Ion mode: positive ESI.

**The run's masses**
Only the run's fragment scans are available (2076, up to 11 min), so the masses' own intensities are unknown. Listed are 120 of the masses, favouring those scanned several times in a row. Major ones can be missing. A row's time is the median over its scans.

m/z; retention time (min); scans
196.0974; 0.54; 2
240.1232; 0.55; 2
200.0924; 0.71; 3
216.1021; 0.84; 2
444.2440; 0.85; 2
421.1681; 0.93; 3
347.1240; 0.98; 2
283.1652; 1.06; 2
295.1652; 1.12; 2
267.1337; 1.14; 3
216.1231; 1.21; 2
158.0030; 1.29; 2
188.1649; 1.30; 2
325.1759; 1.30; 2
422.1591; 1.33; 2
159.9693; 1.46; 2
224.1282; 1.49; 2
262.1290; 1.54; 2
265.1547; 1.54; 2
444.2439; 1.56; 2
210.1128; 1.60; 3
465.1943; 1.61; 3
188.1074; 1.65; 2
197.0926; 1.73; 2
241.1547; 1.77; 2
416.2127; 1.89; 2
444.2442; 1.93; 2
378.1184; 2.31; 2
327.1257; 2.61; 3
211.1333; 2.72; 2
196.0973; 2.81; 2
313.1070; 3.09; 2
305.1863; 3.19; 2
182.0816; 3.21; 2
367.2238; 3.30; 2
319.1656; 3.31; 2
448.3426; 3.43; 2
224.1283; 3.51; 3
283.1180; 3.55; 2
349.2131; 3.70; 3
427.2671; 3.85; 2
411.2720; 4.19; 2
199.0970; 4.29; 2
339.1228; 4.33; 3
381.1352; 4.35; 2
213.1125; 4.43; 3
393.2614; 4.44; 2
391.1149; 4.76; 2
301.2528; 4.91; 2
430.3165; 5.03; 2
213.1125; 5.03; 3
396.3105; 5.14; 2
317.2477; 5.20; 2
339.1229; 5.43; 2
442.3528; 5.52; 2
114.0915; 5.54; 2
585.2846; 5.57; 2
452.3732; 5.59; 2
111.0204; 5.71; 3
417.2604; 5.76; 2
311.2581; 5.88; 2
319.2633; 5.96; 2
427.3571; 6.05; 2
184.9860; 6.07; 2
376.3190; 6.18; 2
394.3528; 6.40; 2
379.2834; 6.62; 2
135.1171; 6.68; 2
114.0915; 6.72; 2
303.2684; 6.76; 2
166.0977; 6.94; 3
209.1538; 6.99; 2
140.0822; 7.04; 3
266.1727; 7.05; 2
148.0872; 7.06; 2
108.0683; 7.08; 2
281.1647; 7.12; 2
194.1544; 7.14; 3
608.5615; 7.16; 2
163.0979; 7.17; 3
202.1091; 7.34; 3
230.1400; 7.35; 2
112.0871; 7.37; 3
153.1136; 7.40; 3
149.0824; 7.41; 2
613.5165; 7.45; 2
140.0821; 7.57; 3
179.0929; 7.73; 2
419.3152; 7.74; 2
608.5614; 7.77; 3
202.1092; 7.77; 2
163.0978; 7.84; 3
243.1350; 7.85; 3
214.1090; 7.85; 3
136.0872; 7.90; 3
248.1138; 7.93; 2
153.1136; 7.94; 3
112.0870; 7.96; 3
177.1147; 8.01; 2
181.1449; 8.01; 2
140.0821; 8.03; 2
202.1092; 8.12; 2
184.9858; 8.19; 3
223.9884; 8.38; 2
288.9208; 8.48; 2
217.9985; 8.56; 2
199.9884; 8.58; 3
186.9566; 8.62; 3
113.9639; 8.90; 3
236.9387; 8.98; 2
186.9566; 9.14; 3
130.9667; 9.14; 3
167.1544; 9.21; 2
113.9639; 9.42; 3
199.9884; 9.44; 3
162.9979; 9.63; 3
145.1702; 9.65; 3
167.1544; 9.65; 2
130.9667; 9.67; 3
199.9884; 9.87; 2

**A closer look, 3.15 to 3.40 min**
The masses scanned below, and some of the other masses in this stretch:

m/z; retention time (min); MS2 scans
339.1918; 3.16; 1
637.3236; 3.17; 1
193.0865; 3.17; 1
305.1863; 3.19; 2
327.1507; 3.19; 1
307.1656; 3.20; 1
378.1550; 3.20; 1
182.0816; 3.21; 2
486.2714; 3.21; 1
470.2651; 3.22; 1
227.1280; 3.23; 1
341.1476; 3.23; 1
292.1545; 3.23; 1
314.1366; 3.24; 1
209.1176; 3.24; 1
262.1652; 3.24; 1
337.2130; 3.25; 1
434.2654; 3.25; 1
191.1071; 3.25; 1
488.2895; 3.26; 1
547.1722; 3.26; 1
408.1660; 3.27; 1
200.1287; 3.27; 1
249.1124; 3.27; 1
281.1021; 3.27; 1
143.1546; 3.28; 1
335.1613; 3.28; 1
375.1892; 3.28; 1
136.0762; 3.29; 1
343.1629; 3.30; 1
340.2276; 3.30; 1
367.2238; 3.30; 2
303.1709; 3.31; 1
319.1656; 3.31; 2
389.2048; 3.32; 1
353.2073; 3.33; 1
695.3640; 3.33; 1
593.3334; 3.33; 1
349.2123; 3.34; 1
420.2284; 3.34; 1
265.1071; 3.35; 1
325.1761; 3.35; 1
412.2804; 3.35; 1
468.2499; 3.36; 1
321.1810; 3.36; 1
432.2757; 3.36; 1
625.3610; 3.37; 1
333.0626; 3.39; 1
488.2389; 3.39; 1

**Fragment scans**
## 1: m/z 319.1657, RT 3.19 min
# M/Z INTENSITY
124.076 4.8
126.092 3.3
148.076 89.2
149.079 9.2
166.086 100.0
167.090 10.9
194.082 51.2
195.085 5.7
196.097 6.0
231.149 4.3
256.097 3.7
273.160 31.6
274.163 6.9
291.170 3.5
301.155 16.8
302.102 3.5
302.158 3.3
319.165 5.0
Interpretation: Ion C17H23N2O4+, likely [M+H]+ of C17H22N2O4; structure open.
Fragment ions:
- 319.165 C17H23N2O4+ precursor
- 301.155 C17H21N2O3+ loss of H2O
- 273.160 C16H21N2O2+ loss of CH2O2
- 231.149 C14H19N2O+ loss of C3H4O3
- 196.097 C10H14NO3+
- 194.082 C10H12NO3+
- 166.086 C9H12NO2+
- 148.076 C9H10NO+
- 124.076 C7H10NO+

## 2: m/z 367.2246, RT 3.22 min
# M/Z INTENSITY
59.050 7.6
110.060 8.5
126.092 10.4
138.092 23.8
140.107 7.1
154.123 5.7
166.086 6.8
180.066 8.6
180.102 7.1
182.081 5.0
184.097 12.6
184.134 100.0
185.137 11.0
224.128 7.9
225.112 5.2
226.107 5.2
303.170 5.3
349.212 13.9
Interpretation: By mass alone: 154.123 C9H16NO+, 140.107 C8H14NO+, 138.092 C8H12NO+, 126.092 C7H12NO+, 110.060 C6H8NO+, 59.050 C3H7O+.

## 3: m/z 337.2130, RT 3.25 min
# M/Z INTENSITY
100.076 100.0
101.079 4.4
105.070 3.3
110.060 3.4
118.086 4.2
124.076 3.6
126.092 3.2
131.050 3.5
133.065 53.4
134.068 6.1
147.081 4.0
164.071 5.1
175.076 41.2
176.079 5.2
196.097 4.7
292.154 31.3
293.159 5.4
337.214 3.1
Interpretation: Mass differences fit C2H7N to 292.154. By mass alone: 100.076 C5H10NO+. Ranked ion formulas (unconfirmed): C18H29N2O4+, score 0.21.

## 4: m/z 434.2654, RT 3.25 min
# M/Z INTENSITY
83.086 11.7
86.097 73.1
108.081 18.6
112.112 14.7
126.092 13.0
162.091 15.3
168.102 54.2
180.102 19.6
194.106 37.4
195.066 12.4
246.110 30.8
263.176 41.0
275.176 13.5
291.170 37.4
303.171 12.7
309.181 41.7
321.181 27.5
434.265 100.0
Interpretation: Ion formula C23H36N3O5+; adduct and structure open.
Fragment ions:
- 434.265 C23H36N3O5+ precursor
- 321.181 C17H25N2O4+
- 309.181 C16H25N2O4+
- 303.171 C17H23N2O3+
- 291.170 C16H23N2O3+
- 275.176 C16H23N2O2+
- 263.176 C15H23N2O2+
- 195.066 C10H11O4+
- 194.106 C10H14N2O2+•
- 180.102 C10H14NO2+
- 168.102 C9H14NO2+
- 162.091 C10H12NO+
- 126.092 C7H12NO+
- 112.112 C7H14N+
- 108.081 C7H10N+
- 86.097 C5H12N+
- 83.086 C6H11+

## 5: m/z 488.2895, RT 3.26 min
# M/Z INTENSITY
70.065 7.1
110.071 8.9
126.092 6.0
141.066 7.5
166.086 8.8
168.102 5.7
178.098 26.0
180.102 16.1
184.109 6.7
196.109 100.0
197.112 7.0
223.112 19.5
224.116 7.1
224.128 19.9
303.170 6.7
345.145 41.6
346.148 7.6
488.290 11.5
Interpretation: By mass alone: 168.102 C9H14NO2+, 141.066 C6H9N2O2+, 126.092 C7H12NO+, 110.071 C5H8N3+, 70.065 C4H8N+.

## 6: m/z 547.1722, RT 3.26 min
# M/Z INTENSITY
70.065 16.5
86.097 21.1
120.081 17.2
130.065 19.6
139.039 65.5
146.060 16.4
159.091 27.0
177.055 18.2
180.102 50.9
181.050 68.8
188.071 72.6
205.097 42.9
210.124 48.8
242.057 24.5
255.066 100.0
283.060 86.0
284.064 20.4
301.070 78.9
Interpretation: By mass alone: 159.091 C10H11N2+, 139.039 C7H7O3+, 130.065 C9H8N+, 120.081 C8H10N+, 86.097 C5H12N+, 70.065 C4H8N+.

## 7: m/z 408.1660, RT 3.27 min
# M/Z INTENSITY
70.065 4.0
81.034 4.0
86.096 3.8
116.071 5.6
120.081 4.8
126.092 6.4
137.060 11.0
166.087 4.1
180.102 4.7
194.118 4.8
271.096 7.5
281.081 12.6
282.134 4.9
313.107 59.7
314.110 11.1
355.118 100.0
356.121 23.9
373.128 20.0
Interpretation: Ion C20H26NO8+, likely [M+NH4]+ of C20H22O8; structure open.
Chance of each structure for C20H22O8 [M+NH4]+:
- 0.33 COc1cc(CCC(=O)O)cc(-c2cc(CCC(=O)O)cc(OC)c2O)c1O
- 0.05 COc1ccc(-c2c(C(=O)O)cc(OC)c(OC)c2OC)c(CCC(=O)O)c1
- 0.62 other
Fragment ions:
- 373.128 C20H21O7+ loss of H2O + NH3
- 355.118 C20H19O6+ loss of 2 H2O + NH3
- 313.107 C18H17O5+
- 282.134 C14H20NO5+
- 281.081 C17H13O4+
- 271.096 C16H15O4+
- 194.118 C11H16NO2+
- 180.102 C10H14NO2+
- 166.087 C9H12NO2+
- 137.060 C8H9O2+
- 81.034 C5H5O+

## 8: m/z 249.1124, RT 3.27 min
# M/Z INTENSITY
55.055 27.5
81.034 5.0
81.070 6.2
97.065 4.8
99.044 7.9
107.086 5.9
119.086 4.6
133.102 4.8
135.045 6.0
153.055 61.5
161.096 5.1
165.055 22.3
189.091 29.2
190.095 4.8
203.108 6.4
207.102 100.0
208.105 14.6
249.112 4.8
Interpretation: Ion formula C14H17O4+; adduct and structure open.
Fragment ions:
- 249.112 C14H17O4+ precursor
- 207.102 C12H15O3+ loss of C2H2O
- 203.108 C13H15O2+ loss of CH2O2
- 189.091 C12H13O2+ loss of C2H4O2
- 165.055 C9H9O3+ loss of C5H8O
- 161.096 C11H13O+ loss of C3H4O3
- 153.055 C8H9O3+ loss of C6H8O
- 135.045 C8H7O2+
- 133.102 C10H13+
- 119.086 C9H11+
- 107.086 C8H11+
- 99.044 C5H7O2+
- 97.065 C6H9O+
- 81.070 C6H9+
- 81.034 C5H5O+
- 55.055 C4H7+

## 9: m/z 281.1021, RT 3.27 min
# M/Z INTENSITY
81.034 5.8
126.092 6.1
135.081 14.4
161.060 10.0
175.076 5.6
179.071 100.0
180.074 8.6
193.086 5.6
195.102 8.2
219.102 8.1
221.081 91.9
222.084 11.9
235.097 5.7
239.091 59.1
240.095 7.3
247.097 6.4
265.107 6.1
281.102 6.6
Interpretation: Ion C14H17O6+, likely [M+H]+ of C14H16O6; structure open.
Fragment ions:
- 281.102 C14H17O6+ precursor
- 239.091 C12H15O5+ loss of C2H2O
- 235.097 C13H15O4+ loss of CH2O2
- 221.081 C12H13O4+ loss of C2H4O2
- 219.102 C13H15O3+ loss of CH2O3
- 195.102 C11H15O3+ loss of C3H2O3
- 193.086 C11H13O3+ loss of C3H4O3
- 179.071 C10H11O3+
- 175.076 C11H11O2+
- 161.060 C10H9O2+
- 135.081 C9H11O+
- 81.034 C5H5O+

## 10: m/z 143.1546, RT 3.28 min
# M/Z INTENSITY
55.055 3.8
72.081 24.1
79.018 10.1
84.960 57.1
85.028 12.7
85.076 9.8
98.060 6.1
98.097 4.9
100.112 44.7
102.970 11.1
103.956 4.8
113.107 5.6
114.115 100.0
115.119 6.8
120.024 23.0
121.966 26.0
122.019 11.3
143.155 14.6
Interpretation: Ion C8H19N2+, likely [M+H]+ of C8H18N2; structure open.
Fragment ions:
- 143.155 C8H19N2+ precursor
- 113.107 C6H13N2+ loss of C2H6
- 100.112 C6H14N+ loss of C2H5N
- 98.097 C6H12N+ loss of C2H7N
- 85.076 C4H9N2+ loss of C4H10
- 72.081 C4H10N+ loss of C4H9N

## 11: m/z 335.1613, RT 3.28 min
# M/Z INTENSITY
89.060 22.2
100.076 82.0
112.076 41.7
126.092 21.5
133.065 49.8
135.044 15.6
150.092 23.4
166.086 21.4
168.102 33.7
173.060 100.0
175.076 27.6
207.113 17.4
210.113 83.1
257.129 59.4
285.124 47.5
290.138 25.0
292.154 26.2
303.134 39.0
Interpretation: Ion formula C17H23N2O5+; adduct and structure open. This scan alone may not settle the call.
Fragment ions:
- 303.134 C16H19N2O4+ loss of CH4O
- 292.154 C16H22NO4+ loss of HNCO
- 290.138 C16H20NO4+ loss of CH3NO
- 285.124 C16H17N2O3+
- 257.129 C15H17N2O2+ loss of C2H6O3
- 210.113 C11H16NO3+
- 207.113 C11H15N2O2+
- 175.076 C11H11O2+
- 173.060 C11H9O2+
- 168.102 C9H14NO2+
- 166.086 C9H12NO2+
- 150.092 C9H12NO+
- 135.044 C8H7O2+
- 133.065 C9H9O+
- 126.092 C7H12NO+
- 112.076 C6H10NO+
- 100.076 C5H10NO+

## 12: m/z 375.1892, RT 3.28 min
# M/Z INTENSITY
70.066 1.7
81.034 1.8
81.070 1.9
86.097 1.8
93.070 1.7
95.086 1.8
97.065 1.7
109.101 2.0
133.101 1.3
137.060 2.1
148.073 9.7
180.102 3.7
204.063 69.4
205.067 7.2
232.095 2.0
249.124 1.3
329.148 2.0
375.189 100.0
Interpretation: Ion formula probably C18H28N2NaO5+.
Fragment ions:
- 375.189 C18H28N2NaO5+ precursor
- 204.063 C9H11NNaO3+
- 180.102 C10H14NO2+
- 148.073 C7H11NNaO+

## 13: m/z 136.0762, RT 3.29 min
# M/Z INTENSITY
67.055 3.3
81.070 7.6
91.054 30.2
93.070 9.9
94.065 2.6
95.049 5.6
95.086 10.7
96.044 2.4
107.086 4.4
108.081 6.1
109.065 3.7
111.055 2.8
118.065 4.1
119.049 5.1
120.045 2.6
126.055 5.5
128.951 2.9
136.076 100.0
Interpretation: Ion formula C8H10NO+; adduct and structure open.
Fragment ions:
- 136.076 C8H10NO+ precursor
- 120.045 C7H6NO+ loss of CH4
- 119.049 C8H7O+ loss of NH3
- 118.065 C8H8N+ loss of H2O
- 109.065 C7H9O+ loss of HCN
- 108.081 C7H10N+ loss of CO
- 96.044 C5H6NO+ loss of C3H4
- 95.049 C6H7O+ loss of C2H3N
- 94.065 C6H8N+ loss of C2H2O
- 93.070 C7H9+ loss of HNCO
- 91.054 C7H7+ loss of CH3NO
- 81.070 C6H9+ loss of C2HNO
- 67.055 C5H7+ loss of C3H3NO

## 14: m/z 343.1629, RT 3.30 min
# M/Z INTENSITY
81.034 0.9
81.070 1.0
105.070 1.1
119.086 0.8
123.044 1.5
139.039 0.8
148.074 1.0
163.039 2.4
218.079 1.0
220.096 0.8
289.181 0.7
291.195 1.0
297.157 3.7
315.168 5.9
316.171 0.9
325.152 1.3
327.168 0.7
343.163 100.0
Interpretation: Ion formula probably C17H24N2NaO4+.
Fragment ions:
- 343.163 C17H24N2NaO4+ precursor
- 325.152 C17H22N2NaO3+ loss of H2O
- 315.168 C16H24N2NaO3+ loss of CO
- 297.157 C16H22N2NaO2+ loss of CH2O2
- 220.096 C12H14NO3+
- 218.079 C10H13NNaO3+
- 163.039 C9H7O3+
- 148.074 C7H11NNaO+
- 139.039 C7H7O3+
- 123.044 C7H7O2+
- 119.086 C9H11+
- 105.070 C8H9+
- 81.070 C6H9+
- 81.034 C5H5O+

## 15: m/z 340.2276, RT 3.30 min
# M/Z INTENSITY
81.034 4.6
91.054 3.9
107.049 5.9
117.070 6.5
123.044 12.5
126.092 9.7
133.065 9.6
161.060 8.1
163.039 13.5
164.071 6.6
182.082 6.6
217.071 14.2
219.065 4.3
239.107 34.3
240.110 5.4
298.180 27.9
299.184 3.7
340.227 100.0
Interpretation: Ion C22H30NO2+, likely [M+H]+ of C22H29NO2; structure open. Class: Benzene and substituted derivatives.
Chance of each structure for C22H29NO2 [M+H]+:
- 0.38 CC(C)N(CCC(c1ccccc1)c1cc(C=O)ccc1O)C(C)C
- 0.07 CC(C)N(CCC(c1ccccc1)c1cc(O)ccc1C=O)C(C)C
- 0.04 CC(C)N(CCC(c1ccccc1)c1cccc(C(=O)O)c1)C(C)C (in silico)
- 0.51 other
Fragment ions:
- 340.227 C22H30NO2+ precursor
- 298.180 C19H24NO2+ loss of C3H6
- 239.107 C16H15O2+
- 164.071 C9H10NO2+
- 161.060 C10H9O2+
- 133.065 C9H9O+
- 126.092 C7H12NO+
- 123.044 C7H7O2+
- 117.070 C9H9+
- 107.049 C7H7O+
- 91.054 C7H7+
- 81.034 C5H5O+

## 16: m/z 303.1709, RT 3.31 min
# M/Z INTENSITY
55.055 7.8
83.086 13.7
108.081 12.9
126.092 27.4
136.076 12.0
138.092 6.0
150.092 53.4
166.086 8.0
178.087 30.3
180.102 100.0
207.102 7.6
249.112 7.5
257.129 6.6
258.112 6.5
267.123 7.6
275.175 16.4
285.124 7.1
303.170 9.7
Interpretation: Ion formula C17H23N2O3+; adduct and structure open.
Fragment ions:
- 303.170 C17H23N2O3+ precursor
- 275.175 C16H23N2O2+ loss of CO
- 258.112 C15H16NO3+ loss of C2H7N
- 257.129 C15H17N2O2+ loss of C2H6O
- 207.102 C12H15O3+ loss of C5H8N2
- 180.102 C10H14NO2+
- 178.087 C10H12NO2+
- 166.086 C9H12NO2+
- 150.092 C9H12NO+
- 138.092 C8H12NO+
- 136.076 C8H10NO+
- 126.092 C7H12NO+
- 108.081 C7H10N+
- 83.086 C6H11+
- 55.055 C4H7+

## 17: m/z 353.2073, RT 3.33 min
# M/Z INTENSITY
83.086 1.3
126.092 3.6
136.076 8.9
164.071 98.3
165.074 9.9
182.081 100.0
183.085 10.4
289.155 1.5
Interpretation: Ion formula probably C18H29N2O5+.
Fragment ions:
- 182.081 C9H12NO3+
- 164.071 C9H10NO2+
- 136.076 C8H10NO+

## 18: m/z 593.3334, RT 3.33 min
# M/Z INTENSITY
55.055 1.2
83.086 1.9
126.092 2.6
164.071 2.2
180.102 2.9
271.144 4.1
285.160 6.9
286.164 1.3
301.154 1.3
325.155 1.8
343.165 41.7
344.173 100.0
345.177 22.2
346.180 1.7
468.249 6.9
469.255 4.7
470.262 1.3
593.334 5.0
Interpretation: Ion C33H45N4O6+, likely [M+H]+ of C33H44N4O6; structure open. Class: Tetrapyrroles and derivatives.
Chance of each structure for C33H44N4O6 [M+H]+:
- 0.16 CCC1=C(C)C(Cc2[nH]c(C=C3N=C(CC4NC(=O)C(C)C4CC)C(C)=C3CCC(=O)O)c(CCC(=O)O)c2C)NC1=O (in silico)
- 0.84 other
Fragment ions:
- 593.334 C33H45N4O6+ precursor
- 468.249 C26H34N3O5+
- 344.173 C19H24N2O4+•
- 343.165 C19H23N2O4+
- 285.160 C17H21N2O2+
- 271.144 C16H19N2O2+

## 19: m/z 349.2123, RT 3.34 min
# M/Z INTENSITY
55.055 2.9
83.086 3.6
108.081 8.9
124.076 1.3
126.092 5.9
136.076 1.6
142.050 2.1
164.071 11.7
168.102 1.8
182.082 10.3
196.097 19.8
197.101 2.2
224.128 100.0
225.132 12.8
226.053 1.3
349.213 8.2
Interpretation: Ion formula probably C19H29N2O4+. Another ion of the same compound would help confirm this.
Fragment ions:
- 349.213 C19H29N2O4+ precursor
- 224.128 C12H18NO3+
- 196.097 C10H14NO3+
- 182.082 C9H12NO3+
- 164.071 C9H10NO2+
- 126.092 C7H12NO+
- 108.081 C7H10N+

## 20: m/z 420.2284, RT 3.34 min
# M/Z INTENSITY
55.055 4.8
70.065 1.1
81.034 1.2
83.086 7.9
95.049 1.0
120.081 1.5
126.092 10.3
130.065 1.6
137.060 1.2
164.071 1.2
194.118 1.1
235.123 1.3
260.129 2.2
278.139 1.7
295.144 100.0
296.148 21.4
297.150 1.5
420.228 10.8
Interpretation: Ion C25H30N3O3+, likely [M+H]+ of C25H29N3O3; structure open.
Fragment ions:
- 420.228 C25H30N3O3+ precursor
- 295.144 C18H19N2O2+
- 126.092 C7H12NO+
- 83.086 C6H11+
- 55.055 C4H7+

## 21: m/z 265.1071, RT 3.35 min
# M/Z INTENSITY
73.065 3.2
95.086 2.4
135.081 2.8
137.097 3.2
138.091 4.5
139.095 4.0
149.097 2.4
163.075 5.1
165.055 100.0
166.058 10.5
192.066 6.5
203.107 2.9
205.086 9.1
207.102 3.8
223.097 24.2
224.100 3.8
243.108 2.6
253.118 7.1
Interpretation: Ion formula C14H17O5+; adduct and structure open.
Fragment ions:
- 223.097 C12H15O4+ loss of C2H2O
- 205.086 C12H13O3+ loss of C2H4O2
- 165.055 C9H9O3+
- 163.075 C10H11O2+

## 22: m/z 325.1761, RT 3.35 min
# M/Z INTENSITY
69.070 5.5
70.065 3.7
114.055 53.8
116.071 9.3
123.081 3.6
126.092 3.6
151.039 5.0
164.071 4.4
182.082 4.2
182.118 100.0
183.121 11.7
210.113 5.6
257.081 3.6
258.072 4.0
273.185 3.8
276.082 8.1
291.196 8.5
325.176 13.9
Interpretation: Ion formula probably C16H25N2O5+. Another ion of the same compound would help confirm this.
Fragment ions:
- 325.176 C16H25N2O5+ precursor
- 210.113 C11H16NO3+
- 182.118 C10H16NO2+
- 182.082 C9H12NO3+
- 164.071 C9H10NO2+
- 151.039 C8H7O3+
- 116.071 C5H10NO2+
- 114.055 C5H8NO2+
- 69.070 C5H9+

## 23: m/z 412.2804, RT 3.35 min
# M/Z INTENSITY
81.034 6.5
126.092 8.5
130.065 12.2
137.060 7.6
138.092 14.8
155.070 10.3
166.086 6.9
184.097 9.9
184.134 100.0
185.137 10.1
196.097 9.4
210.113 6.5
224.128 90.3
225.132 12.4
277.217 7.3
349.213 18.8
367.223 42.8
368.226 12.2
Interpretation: Ion C21H38N3O5+, likely [M+NH4]+ of C21H34N2O5; structure open.
Fragment ions:
- 367.223 C19H31N2O5+ loss of C2H7N
- 349.213 C19H29N2O4+
- 277.217 C18H29O2+
- 224.128 C12H18NO3+
- 210.113 C11H16NO3+
- 196.097 C10H14NO3+
- 184.134 C10H18NO2+
- 184.097 C9H14NO3+
- 166.086 C9H12NO2+
- 155.070 C8H11O3+
- 138.092 C8H12NO+
- 137.060 C8H9O2+
- 130.065 C9H8N+
- 126.092 C7H12NO+
- 81.034 C5H5O+

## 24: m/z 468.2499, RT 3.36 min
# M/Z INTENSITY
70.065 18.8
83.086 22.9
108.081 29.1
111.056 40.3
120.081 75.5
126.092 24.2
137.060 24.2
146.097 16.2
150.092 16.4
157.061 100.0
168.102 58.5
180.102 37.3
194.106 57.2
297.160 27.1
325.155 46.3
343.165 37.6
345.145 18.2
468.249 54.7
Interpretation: Ion formula probably C26H34N3O5+. This scan alone may not settle the call.
Fragment ions:
- 468.249 C26H34N3O5+ precursor
- 345.145 C18H21N2O5+
- 343.165 C19H23N2O4+
- 325.155 C19H21N2O3+
- 297.160 C18H21N2O2+
- 194.106 C10H14N2O2+•
- 180.102 C10H14NO2+
- 168.102 C9H14NO2+
- 157.061 C6H9N2O3+
- 150.092 C9H12NO+
- 146.097 C10H12N+
- 137.060 C8H9O2+
- 126.092 C7H12NO+
- 120.081 C8H10N+
- 111.056 C5H7N2O+
- 108.081 C7H10N+
- 83.086 C6H11+
- 70.065 C4H8N+

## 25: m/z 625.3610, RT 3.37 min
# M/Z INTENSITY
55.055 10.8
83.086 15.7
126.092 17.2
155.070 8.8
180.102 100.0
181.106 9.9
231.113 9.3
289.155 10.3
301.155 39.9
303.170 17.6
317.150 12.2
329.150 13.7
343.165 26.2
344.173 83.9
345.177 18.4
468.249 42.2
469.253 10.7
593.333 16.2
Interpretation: Ion C34H49N4O7+, likely [M+H]+ of C34H48N4O7; structure open. Class: Tetrapyrroles and derivatives.
Fragment ions:
- 593.333 C33H45N4O6+ loss of CH4O
- 468.249 C26H34N3O5+
- 344.173 C19H24N2O4+•
- 343.165 C19H23N2O4+
- 329.150 C18H21N2O4+
- 317.150 C17H21N2O4+
- 303.170 C17H23N2O3+
- 301.155 C17H21N2O3+
- 289.155 C16H21N2O3+
- 231.113 C13H15N2O2+
- 180.102 C10H14NO2+
- 155.070 C8H11O3+
- 126.092 C7H12NO+
- 83.086 C6H11+
- 55.055 C4H7+

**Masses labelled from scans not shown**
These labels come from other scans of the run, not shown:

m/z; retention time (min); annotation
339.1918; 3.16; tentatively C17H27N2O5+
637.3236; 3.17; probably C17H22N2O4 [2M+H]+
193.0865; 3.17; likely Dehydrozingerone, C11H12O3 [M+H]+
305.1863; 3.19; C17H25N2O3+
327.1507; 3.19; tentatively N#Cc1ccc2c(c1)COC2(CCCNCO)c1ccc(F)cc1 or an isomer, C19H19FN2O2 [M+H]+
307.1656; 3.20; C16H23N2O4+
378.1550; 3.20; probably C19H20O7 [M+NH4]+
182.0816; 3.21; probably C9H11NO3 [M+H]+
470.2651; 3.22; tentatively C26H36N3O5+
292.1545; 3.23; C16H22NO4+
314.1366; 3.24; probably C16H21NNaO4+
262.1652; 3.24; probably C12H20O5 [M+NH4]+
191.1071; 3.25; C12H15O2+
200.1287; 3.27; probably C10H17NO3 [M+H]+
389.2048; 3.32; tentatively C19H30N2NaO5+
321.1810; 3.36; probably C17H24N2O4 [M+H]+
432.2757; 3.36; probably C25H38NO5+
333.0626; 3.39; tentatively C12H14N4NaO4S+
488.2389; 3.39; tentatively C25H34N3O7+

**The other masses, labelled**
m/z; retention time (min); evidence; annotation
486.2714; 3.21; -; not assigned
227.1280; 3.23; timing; probably [M+H-H2O]+ of the molecule that gives 262.1652 (C12H20O5)
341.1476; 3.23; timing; probably [M+Na]+ of the molecule that gives 319.1656 (C17H22N2O4)
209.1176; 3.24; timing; probably [M+H-2H2O]+ of the molecule that gives 262.1652 (C12H20O5)
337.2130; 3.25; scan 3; not assigned
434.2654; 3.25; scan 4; C23H36N3O5+
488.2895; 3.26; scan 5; not assigned
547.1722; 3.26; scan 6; not assigned
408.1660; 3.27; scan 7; probably C20H22O8 [M+NH4]+
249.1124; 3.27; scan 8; C14H17O4+
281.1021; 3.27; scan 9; probably C14H16O6 [M+H]+
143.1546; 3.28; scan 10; probably C8H18N2 [M+H]+
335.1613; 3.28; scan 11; probably C17H23N2O5+
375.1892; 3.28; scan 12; tentatively C18H28N2NaO5+
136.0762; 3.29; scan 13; C8H10NO+
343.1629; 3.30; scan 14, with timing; probably [M+Na]+ of the molecule that gives 321.1810 (C17H24N2O4)
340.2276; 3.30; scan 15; probably C22H29NO2 [M+H]+
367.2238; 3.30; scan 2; not assigned
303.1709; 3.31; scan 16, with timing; probably [M+H-H2O]+ of the molecule that gives 321.1810 (C17H24N2O4)
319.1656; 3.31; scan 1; probably C17H22N2O4 [M+H]+
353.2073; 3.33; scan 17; tentatively C18H29N2O5+
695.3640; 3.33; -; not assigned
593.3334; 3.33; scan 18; probably C33H44N4O6 [M+H]+
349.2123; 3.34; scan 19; tentatively C19H29N2O4+
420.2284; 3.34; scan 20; probably C25H29N3O3 [M+H]+
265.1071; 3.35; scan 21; C14H17O5+
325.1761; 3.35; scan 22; tentatively C16H25N2O5+
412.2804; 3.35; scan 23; probably C21H34N2O5 [M+NH4]+
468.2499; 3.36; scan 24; tentatively C26H34N3O5+
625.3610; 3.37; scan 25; probably C34H48N4O7 [M+H]+

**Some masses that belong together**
- At 3.24 min, 3 masses probably come from one molecule, C12H20O5: 262.1652 [M+NH4]+, 227.1280 [M+H-H2O]+ and 209.1176 [M+H-2H2O]+.
- At 3.31 min, 2 masses probably come from one molecule, C17H22N2O4: 319.1656 [M+H]+ and 341.1476 [M+Na]+.
- At 3.36 min, 3 masses probably come from one molecule, C17H24N2O4: 321.1810 [M+H]+, 343.1629 [M+Na]+ and 303.1709 [M+H-H2O]+.